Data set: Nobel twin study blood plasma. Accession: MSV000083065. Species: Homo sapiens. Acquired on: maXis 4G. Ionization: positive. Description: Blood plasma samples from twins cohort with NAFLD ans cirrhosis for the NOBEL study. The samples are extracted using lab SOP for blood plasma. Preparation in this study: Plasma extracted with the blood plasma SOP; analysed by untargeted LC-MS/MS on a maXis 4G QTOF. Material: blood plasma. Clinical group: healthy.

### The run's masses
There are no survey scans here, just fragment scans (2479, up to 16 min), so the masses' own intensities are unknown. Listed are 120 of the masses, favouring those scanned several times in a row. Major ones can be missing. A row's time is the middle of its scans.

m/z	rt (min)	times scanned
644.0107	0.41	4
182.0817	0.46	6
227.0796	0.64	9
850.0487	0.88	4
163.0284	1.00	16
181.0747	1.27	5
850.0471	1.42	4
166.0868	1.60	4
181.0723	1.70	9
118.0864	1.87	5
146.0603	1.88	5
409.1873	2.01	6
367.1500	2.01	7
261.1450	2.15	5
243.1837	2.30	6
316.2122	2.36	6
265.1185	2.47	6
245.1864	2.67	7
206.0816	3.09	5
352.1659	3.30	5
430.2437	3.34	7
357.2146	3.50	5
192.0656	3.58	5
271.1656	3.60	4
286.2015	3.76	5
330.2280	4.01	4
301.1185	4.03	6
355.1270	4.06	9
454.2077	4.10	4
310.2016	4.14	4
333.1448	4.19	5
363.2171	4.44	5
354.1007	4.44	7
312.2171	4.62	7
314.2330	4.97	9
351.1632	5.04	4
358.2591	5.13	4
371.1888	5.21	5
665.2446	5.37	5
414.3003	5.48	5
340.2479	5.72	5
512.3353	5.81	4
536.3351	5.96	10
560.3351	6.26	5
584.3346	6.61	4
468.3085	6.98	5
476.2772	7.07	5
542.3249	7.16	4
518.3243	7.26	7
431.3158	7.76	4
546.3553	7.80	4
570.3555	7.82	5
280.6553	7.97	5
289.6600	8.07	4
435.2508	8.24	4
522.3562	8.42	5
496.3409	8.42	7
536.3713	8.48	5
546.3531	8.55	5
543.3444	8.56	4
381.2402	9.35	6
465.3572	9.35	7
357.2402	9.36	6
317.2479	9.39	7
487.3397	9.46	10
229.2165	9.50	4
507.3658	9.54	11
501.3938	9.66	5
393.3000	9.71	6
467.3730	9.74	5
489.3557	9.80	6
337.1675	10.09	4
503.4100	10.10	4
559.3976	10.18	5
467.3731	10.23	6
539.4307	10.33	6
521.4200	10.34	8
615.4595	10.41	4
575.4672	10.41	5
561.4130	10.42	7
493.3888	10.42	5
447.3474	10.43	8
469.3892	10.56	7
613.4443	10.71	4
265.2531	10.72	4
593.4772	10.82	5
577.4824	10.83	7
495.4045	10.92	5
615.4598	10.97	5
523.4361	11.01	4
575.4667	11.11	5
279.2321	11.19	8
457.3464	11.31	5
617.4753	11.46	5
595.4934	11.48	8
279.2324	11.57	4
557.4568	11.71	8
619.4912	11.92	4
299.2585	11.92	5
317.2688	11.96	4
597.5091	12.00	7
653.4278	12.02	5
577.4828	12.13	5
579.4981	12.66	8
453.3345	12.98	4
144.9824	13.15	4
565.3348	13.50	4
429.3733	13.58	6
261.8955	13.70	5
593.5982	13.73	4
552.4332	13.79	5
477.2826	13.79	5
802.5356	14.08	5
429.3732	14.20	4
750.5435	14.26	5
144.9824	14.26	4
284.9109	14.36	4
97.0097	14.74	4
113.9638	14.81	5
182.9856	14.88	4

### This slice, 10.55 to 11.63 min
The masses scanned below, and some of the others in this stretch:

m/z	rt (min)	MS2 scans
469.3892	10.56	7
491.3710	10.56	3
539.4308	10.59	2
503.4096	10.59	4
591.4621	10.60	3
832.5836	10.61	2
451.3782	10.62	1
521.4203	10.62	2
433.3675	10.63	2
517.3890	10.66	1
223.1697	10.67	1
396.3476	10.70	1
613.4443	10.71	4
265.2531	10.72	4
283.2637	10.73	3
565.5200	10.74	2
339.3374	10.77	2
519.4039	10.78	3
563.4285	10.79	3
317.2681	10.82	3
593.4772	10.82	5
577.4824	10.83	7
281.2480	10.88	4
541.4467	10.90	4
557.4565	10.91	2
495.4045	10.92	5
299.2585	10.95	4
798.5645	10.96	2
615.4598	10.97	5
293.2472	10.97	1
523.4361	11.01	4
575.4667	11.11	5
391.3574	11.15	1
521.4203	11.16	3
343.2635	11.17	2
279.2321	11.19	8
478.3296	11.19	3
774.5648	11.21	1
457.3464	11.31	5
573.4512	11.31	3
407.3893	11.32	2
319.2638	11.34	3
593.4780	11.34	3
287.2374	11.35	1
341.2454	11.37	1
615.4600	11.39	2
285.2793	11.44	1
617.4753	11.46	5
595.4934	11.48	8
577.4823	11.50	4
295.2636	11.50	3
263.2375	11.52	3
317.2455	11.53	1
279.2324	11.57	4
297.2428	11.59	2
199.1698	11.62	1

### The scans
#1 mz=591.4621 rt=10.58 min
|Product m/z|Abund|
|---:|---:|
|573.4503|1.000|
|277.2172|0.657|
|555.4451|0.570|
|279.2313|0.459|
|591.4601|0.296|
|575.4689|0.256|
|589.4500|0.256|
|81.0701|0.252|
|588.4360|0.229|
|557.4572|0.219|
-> Ion formula C36H63O6+; adduct and structure open.
Peaks: 81.0701: C6H9+; 277.2172: C18H29O2+; 279.2313: C18H31O2+; 573.4503: C36H61O5+ loss of H2O; 591.4601: C36H63O6+ precursor
Possible structures for C36H62O6 [M+H]+ (probability): 0.14 CCCCCC1OC1CC=CCCCCCCC(C(=O)O)C(CCCCCCC=CCC1OC1CCCCC)C(=O)O; 0.86 something else

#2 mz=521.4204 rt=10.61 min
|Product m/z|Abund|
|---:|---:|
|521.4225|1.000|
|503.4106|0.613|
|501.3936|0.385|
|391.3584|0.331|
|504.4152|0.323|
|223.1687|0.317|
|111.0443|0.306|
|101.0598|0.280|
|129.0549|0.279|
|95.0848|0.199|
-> Tentative composition C32H57O5+.
Peaks: 95.0848: C7H11+; 101.0598: C5H9O2+; 111.0443: C6H7O2+; 129.0549: C6H9O3+; 223.1687: C14H23O2+; 391.3584: C26H47O2+ loss of C6H10O3; 503.4106: C32H55O4+ loss of H2O; 521.4225: C32H57O5+ precursor

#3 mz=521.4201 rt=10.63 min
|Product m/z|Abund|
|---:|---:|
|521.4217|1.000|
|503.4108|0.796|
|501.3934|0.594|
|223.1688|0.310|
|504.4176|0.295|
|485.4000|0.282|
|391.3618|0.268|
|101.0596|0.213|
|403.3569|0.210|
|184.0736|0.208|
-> Tentative composition C32H57O5+.
Peaks: 101.0596: C5H9O2+; 223.1688: C14H23O2+; 403.3569: C27H47O2+ loss of C5H10O3; 485.4000: C32H53O3+ loss of 2 H2O; 503.4108: C32H55O4+ loss of H2O; 504.4176: C32H56O4+•; 521.4217: C32H57O5+ precursor

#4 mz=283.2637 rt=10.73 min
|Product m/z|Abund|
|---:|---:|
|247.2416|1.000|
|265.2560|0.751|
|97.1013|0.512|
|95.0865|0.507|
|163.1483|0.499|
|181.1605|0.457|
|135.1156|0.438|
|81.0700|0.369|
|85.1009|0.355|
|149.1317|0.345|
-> Ion formula C18H35O2+; adduct and structure open.
Peaks: 81.0700: C6H9+; 85.1009: C6H13+ loss of C12H22O2; 95.0865: C7H11+ loss of C11H24O2; 97.1013: C7H13+ loss of C11H22O2; 149.1317: C11H17+; 247.2416: C18H31+ loss of 2 H2O

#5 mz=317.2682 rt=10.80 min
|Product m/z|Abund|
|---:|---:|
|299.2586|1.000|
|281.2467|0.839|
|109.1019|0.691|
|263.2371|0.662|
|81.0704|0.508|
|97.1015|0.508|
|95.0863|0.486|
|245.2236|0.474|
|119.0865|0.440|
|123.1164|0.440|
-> Ion formula C18H37O4+; adduct and structure open. Class: Fatty Acyls.
Peaks: 81.0704: C6H9+; 95.0863: C7H11+; 97.1015: C7H13+; 109.1019: C8H13+; 119.0865: C9H11+; 123.1164: C9H15+; 263.2371: C18H31O+ loss of 3 H2O; 281.2467: C18H33O2+ loss of 2 H2O; 299.2586: C18H35O3+ loss of H2O
Possible structures for C18H36O4 [M+H]+ (probability): 0.07 9,10-Dihydroxystearic acid, CCCCCCCCC(O)C(O)CCCCCCCC(=O)O; 0.06 9,12-dihydroxy stearic acid, CCCCCCC(O)CCC(O)CCCCCCCC(=O)O; 0.05 5,8-dihydroxyoctadecanoic acid, CCCCCCCCCCC(O)CCC(O)CCCC(=O)O; 0.04 8,11-dihydroxyoctadecanoic acid, CCCCCCCC(O)CCC(O)CCCCCCC(=O)O; 0.78 something else

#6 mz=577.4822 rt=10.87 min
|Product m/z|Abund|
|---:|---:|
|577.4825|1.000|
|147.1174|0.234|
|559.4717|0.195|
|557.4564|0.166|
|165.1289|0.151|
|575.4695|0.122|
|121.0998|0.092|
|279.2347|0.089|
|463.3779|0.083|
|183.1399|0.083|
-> Tentative composition C36H65O5+.

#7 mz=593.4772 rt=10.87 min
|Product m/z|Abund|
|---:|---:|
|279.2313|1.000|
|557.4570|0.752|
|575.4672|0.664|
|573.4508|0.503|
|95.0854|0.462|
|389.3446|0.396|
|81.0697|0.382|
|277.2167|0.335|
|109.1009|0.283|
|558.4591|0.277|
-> Ion formula C36H65O6+; adduct and structure open.
Peaks: 81.0697: C6H9+; 95.0854: C7H11+; 109.1009: C8H13+; 277.2167: C18H29O2+; 279.2313: C18H31O2+; 557.4570: C36H61O4+ loss of 2 H2O; 575.4672: C36H63O5+ loss of H2O

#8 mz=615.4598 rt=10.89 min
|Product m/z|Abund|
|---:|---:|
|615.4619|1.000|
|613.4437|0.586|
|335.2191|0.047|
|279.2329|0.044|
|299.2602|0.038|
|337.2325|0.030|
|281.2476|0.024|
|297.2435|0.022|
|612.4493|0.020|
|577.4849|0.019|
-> Tentative composition C36H64NaO6+.

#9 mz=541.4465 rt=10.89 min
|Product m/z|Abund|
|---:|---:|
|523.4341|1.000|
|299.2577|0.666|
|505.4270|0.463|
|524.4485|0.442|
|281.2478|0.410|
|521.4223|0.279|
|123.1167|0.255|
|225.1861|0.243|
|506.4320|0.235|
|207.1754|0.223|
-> Ion C32H61O6+, likely [M+H]+ of C32H60O6; structure open.
Peaks: 123.1167: C9H15+; 207.1754: C14H23O+; 225.1861: C14H25O2+; 281.2478: C18H33O2+; 299.2577: C18H35O3+; 505.4270: C32H57O4+ loss of 2 H2O; 506.4320: C32H58O4+•; 523.4341: C32H59O5+ loss of H2O

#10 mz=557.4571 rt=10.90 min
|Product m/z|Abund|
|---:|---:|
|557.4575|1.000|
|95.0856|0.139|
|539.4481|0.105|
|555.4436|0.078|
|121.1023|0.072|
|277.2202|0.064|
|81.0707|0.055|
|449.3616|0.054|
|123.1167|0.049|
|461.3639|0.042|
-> Tentative composition C36H61O4+.

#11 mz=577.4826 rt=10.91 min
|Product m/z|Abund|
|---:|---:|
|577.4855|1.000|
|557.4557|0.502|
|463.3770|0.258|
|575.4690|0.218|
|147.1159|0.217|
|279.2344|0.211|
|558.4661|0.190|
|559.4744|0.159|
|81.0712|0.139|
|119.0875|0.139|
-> Ion formula C36H65O5+; adduct and structure open. A better scan would help confirm this.

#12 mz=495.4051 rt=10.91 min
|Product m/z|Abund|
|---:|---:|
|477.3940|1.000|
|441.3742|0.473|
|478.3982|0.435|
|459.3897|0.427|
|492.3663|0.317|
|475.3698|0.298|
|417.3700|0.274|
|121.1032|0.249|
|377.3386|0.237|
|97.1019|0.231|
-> Tentative composition C30H55O5+.

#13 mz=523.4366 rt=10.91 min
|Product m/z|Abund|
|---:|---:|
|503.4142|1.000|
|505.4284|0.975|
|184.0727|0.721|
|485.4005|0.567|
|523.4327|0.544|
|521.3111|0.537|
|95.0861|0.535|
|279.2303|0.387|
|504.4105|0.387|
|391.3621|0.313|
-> Fragments with one fitting formula: 95.0861 C7H11+. Formula: undetermined. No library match.

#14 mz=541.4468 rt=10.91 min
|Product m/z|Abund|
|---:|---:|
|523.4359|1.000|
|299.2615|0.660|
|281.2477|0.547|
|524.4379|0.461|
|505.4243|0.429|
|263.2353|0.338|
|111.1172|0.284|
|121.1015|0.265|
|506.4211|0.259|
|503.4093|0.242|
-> Ion formula C32H61O6+; adduct and structure open.

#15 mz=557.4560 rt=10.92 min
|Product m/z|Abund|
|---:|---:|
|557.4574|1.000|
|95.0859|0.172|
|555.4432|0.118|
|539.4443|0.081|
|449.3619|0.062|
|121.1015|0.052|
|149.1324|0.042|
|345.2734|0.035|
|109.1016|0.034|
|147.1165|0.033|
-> Ion formula C36H61O4+; adduct and structure open.
Peaks: 95.0859: C7H11+; 109.1016: C8H13+; 121.1015: C9H13+; 147.1165: C11H15+; 149.1324: C11H17+; 449.3619: C28H49O4+ loss of C8H12; 539.4443: C36H59O3+ loss of H2O; 557.4574: C36H61O4+ precursor

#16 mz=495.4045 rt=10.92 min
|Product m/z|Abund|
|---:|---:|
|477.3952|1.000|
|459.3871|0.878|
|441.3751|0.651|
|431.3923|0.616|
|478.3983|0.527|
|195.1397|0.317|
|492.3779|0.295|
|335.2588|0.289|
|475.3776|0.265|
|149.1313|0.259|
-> Tentative composition C30H55O5+.

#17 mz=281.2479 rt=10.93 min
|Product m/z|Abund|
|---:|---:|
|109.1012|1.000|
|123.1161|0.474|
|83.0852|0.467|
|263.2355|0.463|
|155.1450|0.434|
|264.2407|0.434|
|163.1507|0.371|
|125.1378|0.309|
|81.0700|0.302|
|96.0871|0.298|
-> Ion formula C18H33O2+; adduct and structure open. Some main peaks are unassigned, so the spectrum may be mixed.

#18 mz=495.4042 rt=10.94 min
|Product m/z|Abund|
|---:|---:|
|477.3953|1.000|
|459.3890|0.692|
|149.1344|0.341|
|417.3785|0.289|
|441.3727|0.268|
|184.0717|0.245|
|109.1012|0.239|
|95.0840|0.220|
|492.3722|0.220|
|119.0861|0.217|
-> Ion formula C30H55O5+; adduct and structure open.

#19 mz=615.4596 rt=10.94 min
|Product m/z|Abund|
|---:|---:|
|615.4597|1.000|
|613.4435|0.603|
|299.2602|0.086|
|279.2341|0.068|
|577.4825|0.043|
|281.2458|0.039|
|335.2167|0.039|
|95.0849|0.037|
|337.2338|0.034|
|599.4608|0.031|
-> Tentative composition C36H64NaO6+.

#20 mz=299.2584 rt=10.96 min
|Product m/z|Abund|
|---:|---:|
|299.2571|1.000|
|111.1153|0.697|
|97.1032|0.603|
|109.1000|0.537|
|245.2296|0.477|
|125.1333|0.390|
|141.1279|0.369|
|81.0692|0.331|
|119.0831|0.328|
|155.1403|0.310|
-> Ion formula C18H35O3+; adduct and structure open.

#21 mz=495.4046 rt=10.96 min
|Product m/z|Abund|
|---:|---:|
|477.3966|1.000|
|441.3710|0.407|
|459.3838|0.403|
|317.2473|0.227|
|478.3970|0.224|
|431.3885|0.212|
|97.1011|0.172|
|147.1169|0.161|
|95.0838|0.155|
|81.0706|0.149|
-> Ion formula C30H55O5+; adduct and structure open.
Peaks: 81.0706: C6H9+; 97.1011: C7H13+; 147.1169: C11H15+; 431.3885: C29H51O2+ loss of CH2O2 + H2O; 441.3710: C30H49O2+ loss of 3 H2O; 459.3838: C30H51O3+ loss of 2 H2O; 477.3966: C30H53O4+ loss of H2O

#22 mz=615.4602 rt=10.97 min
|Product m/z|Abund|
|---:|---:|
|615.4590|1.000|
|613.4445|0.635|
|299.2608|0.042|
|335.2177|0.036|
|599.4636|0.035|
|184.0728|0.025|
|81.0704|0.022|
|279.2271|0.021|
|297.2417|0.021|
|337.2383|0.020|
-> Tentative composition C36H64NaO6+.

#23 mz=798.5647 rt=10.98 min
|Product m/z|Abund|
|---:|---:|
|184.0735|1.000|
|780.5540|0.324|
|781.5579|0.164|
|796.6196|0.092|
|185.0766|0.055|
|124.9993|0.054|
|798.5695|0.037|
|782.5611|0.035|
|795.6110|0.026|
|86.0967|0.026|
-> Lipid PC 36:4;O (C44H80NO9P, [M+H]+); chains and positions are not fixed.
Peaks: 124.9993: C2H6O4P+; 184.0735: C5H15NO4P+; 780.5540: C44H79NO8P+ loss of H2O; 798.5695: C44H81NO9P+ precursor

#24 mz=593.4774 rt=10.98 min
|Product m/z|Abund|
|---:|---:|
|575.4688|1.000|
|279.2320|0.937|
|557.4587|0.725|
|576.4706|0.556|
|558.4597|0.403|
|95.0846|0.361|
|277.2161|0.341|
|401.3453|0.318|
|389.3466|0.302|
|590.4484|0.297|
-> Ion formula C36H65O6+; adduct and structure open.
Peaks: 277.2161: C18H29O2+; 279.2320: C18H31O2+; 557.4587: C36H61O4+ loss of 2 H2O; 575.4688: C36H63O5+ loss of H2O

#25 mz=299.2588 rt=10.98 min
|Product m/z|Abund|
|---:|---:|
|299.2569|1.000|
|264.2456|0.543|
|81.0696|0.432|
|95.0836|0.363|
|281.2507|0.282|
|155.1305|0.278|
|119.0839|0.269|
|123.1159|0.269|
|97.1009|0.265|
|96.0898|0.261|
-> Ion formula C18H35O3+; adduct and structure open.

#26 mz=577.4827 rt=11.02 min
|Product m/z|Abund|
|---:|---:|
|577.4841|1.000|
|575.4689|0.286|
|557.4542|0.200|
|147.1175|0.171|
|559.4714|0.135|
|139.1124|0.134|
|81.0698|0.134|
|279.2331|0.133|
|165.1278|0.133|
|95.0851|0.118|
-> Tentative composition C36H65O5+.
Peaks: 81.0698: C6H9+; 95.0851: C7H11+; 139.1124: C9H15O+; 147.1175: C11H15+; 165.1278: C11H17O+; 279.2331: C18H31O2+; 559.4714: C36H63O4+ loss of H2O; 577.4841: C36H65O5+ precursor

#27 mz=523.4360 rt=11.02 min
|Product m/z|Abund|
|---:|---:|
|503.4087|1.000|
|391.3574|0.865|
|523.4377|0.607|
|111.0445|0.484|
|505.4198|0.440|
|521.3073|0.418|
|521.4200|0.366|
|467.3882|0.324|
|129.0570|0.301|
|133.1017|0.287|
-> Tentative composition C32H59O5+.

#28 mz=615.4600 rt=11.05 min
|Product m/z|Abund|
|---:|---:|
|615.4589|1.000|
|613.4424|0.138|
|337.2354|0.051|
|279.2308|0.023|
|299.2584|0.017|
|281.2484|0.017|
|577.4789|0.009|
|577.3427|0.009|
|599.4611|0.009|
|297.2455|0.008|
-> Tentative composition C36H64NaO6+. A better scan would help confirm this.

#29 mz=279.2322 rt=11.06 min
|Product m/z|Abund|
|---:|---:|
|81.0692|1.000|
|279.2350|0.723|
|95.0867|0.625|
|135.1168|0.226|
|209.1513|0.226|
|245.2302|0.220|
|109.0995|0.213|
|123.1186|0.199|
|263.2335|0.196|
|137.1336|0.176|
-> Fragments with one fitting formula: 135.1168 C10H15+, 81.0692 C6H9+. Formula: undetermined. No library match.

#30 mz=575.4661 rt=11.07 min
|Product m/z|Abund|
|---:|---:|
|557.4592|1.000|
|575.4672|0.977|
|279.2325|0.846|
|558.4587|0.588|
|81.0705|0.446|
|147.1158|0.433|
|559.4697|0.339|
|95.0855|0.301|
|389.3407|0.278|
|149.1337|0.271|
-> Ion formula C36H63O5+; adduct and structure open.
Peaks: 81.0705: C6H9+; 95.0855: C7H11+; 279.2325: C18H31O2+; 389.3407: C26H45O2+ loss of C10H18O3; 557.4592: C36H61O4+ loss of H2O; 575.4672: C36H63O5+ precursor

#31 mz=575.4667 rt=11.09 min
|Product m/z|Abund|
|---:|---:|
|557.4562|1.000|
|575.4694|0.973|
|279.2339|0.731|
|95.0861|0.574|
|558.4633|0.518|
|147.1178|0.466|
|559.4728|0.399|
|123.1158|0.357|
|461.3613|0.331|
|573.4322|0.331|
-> Tentative composition C36H63O5+.

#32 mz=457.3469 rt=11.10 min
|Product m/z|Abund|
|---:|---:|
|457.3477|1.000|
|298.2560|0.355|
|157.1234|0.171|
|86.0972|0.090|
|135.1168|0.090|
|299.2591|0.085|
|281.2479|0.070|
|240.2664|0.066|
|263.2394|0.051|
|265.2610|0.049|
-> Fragments with one fitting formula: 135.1168 C10H15+, 86.0972 C5H12N+. Formula: undetermined. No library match.

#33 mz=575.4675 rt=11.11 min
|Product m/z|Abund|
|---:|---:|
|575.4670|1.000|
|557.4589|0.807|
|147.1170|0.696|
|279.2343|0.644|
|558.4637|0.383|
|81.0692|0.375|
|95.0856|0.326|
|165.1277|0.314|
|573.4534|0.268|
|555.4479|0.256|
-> Tentative composition C36H63O5+.
Peaks: 81.0692: C6H9+; 95.0856: C7H11+; 147.1170: C11H15+; 165.1277: C11H17O+; 557.4589: C36H61O4+ loss of H2O; 575.4670: C36H63O5+ precursor

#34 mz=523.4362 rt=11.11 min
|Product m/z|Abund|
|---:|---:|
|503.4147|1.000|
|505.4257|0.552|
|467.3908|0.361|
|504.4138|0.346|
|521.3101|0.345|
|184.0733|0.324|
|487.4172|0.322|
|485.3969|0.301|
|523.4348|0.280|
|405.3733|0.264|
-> Precursor loses H2O to 505.4257. Formula: undetermined. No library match.

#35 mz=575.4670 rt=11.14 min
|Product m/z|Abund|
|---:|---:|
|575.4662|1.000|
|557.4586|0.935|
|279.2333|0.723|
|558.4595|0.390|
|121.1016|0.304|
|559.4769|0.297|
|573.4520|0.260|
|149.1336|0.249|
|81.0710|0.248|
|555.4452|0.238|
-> Ion formula C36H63O5+; adduct and structure open.
Peaks: 121.1016: C9H13+; 149.1336: C11H17+; 279.2333: C18H31O2+; 557.4586: C36H61O4+ loss of H2O; 575.4662: C36H63O5+ precursor

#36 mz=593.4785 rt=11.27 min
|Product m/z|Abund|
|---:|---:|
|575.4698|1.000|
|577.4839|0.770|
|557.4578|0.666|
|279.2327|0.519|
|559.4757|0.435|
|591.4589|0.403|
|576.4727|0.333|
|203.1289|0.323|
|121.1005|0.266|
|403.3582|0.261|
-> Ion formula C36H65O6+; adduct and structure open.
Peaks: 121.1005: C9H13+; 203.1289: C10H19O4+; 279.2327: C18H31O2+; 403.3582: C27H47O2+ loss of C9H18O4; 557.4578: C36H61O4+ loss of 2 H2O; 575.4698: C36H63O5+ loss of H2O

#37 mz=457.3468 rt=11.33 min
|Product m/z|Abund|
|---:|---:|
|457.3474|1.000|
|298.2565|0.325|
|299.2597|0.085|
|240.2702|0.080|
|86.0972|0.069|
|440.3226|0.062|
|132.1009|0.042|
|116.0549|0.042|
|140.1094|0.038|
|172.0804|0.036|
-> Ion C25H49N2O3S+, likely [M+H]+ of C25H48N2O3S; structure open. Class: Carboxylic acids and derivatives.
Peaks: 86.0972: C5H12N+; 298.2565: C18H36NS+ loss of C7H13NO3; 457.3474: C25H49N2O3S+ precursor

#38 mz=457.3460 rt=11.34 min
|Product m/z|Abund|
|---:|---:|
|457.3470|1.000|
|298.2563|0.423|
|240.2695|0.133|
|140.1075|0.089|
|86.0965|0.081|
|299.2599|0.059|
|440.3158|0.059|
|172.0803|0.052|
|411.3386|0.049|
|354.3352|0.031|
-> Ion C25H49N2O3S+, likely [M+H]+ of C25H48N2O3S; structure open. Class: Carboxylic acids and derivatives.
Peaks: 86.0965: C5H12N+; 140.1075: C8H14NO+; 240.2695: C16H34N+; 298.2563: C18H36NS+ loss of C7H13NO3; 457.3470: C25H49N2O3S+ precursor

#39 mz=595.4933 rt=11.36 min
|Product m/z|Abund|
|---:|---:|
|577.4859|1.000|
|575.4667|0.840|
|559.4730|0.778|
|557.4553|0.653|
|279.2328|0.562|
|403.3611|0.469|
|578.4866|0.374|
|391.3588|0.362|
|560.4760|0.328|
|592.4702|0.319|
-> Tentative composition C36H67O6+.
Peaks: 279.2328: C18H31O2+; 391.3588: C26H47O2+; 559.4730: C36H63O4+ loss of 2 H2O; 577.4859: C36H65O5+ loss of H2O

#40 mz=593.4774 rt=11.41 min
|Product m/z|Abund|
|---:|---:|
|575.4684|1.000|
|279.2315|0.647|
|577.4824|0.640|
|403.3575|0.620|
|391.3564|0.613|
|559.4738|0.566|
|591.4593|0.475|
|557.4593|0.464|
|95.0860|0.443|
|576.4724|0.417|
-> Ion formula C36H65O6+; adduct and structure open.
Peaks: 95.0860: C7H11+; 279.2315: C18H31O2+; 391.3564: C26H47O2+; 403.3575: C27H47O2+ loss of C9H18O4; 557.4593: C36H61O4+ loss of 2 H2O; 575.4684: C36H63O5+ loss of H2O

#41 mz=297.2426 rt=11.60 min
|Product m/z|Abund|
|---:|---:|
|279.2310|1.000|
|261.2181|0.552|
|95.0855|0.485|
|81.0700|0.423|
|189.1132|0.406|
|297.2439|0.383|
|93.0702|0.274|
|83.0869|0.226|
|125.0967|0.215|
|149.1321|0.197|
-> Ion formula C18H33O3+; adduct and structure open.
Peaks: 81.0700: C6H9+; 93.0702: C7H9+; 95.0855: C7H11+; 125.0967: C8H13O+ loss of C10H20O2; 149.1321: C11H17+ loss of C7H16O3; 279.2310: C18H31O2+ loss of H2O; 297.2439: C18H33O3+ precursor

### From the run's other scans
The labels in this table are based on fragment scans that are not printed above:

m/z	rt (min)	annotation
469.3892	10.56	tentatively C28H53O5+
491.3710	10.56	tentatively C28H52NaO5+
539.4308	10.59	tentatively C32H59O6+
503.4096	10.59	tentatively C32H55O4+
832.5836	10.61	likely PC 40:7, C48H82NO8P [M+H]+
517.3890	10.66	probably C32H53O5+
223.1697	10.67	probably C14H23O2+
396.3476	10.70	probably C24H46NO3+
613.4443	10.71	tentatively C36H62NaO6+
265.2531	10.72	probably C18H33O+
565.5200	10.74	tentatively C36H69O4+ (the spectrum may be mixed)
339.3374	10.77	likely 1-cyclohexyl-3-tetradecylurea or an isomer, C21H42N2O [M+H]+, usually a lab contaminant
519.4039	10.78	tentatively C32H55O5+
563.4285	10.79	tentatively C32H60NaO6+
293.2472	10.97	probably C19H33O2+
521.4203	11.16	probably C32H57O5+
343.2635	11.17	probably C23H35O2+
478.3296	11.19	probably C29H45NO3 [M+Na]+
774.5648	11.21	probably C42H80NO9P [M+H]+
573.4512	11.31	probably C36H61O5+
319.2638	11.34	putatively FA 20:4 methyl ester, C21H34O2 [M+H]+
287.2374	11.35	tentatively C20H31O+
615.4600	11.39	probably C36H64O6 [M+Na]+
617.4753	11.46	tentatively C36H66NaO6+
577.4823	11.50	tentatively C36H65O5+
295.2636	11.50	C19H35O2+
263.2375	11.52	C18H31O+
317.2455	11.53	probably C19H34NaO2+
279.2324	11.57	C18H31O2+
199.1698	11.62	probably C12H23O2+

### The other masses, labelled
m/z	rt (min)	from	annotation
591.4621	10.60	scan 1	C36H63O6+
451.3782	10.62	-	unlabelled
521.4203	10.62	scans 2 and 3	tentatively C32H57O5+
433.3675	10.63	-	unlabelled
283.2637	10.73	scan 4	C18H35O2+
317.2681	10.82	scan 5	C18H37O4+
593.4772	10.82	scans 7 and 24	C36H65O6+
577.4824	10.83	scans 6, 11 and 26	tentatively C36H65O5+
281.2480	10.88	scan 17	probably C18H33O2+ (the spectrum may be mixed)
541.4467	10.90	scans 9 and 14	probably C32H60O6 [M+H]+
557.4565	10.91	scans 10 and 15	tentatively C36H61O4+
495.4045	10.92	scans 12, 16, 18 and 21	tentatively C30H55O5+
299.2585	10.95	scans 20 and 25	probably C18H35O3+
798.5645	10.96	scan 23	PC 36:4;O, C44H80NO9P [M+H]+
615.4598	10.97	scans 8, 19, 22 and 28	tentatively C36H64NaO6+
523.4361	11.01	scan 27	tentatively C32H59O5+
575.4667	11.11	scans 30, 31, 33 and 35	C36H63O5+
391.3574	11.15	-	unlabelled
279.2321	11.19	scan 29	unlabelled
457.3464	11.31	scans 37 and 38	probably C25H48N2O3S [M+H]+
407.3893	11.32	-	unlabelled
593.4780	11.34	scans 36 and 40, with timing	probably [M+H]+ of the molecule that gives 615.4600 (C36H64O6)
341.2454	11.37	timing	probably [M+Na]+ of the molecule that gives 319.2638 (putatively FA 20:4 methyl ester)
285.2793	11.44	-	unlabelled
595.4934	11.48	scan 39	tentatively C36H67O6+
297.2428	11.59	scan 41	C18H33O3+

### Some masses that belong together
- At 11.34 min, 2 masses probably come from one molecule, putatively FA 20:4 methyl ester (C21H34O2): 319.2638 [M+H]+ and 341.2454 [M+Na]+.
- At 11.39 min, 2 masses probably come from one molecule, C36H64O6: 615.4600 [M+Na]+ and 593.4780 [M+H]+.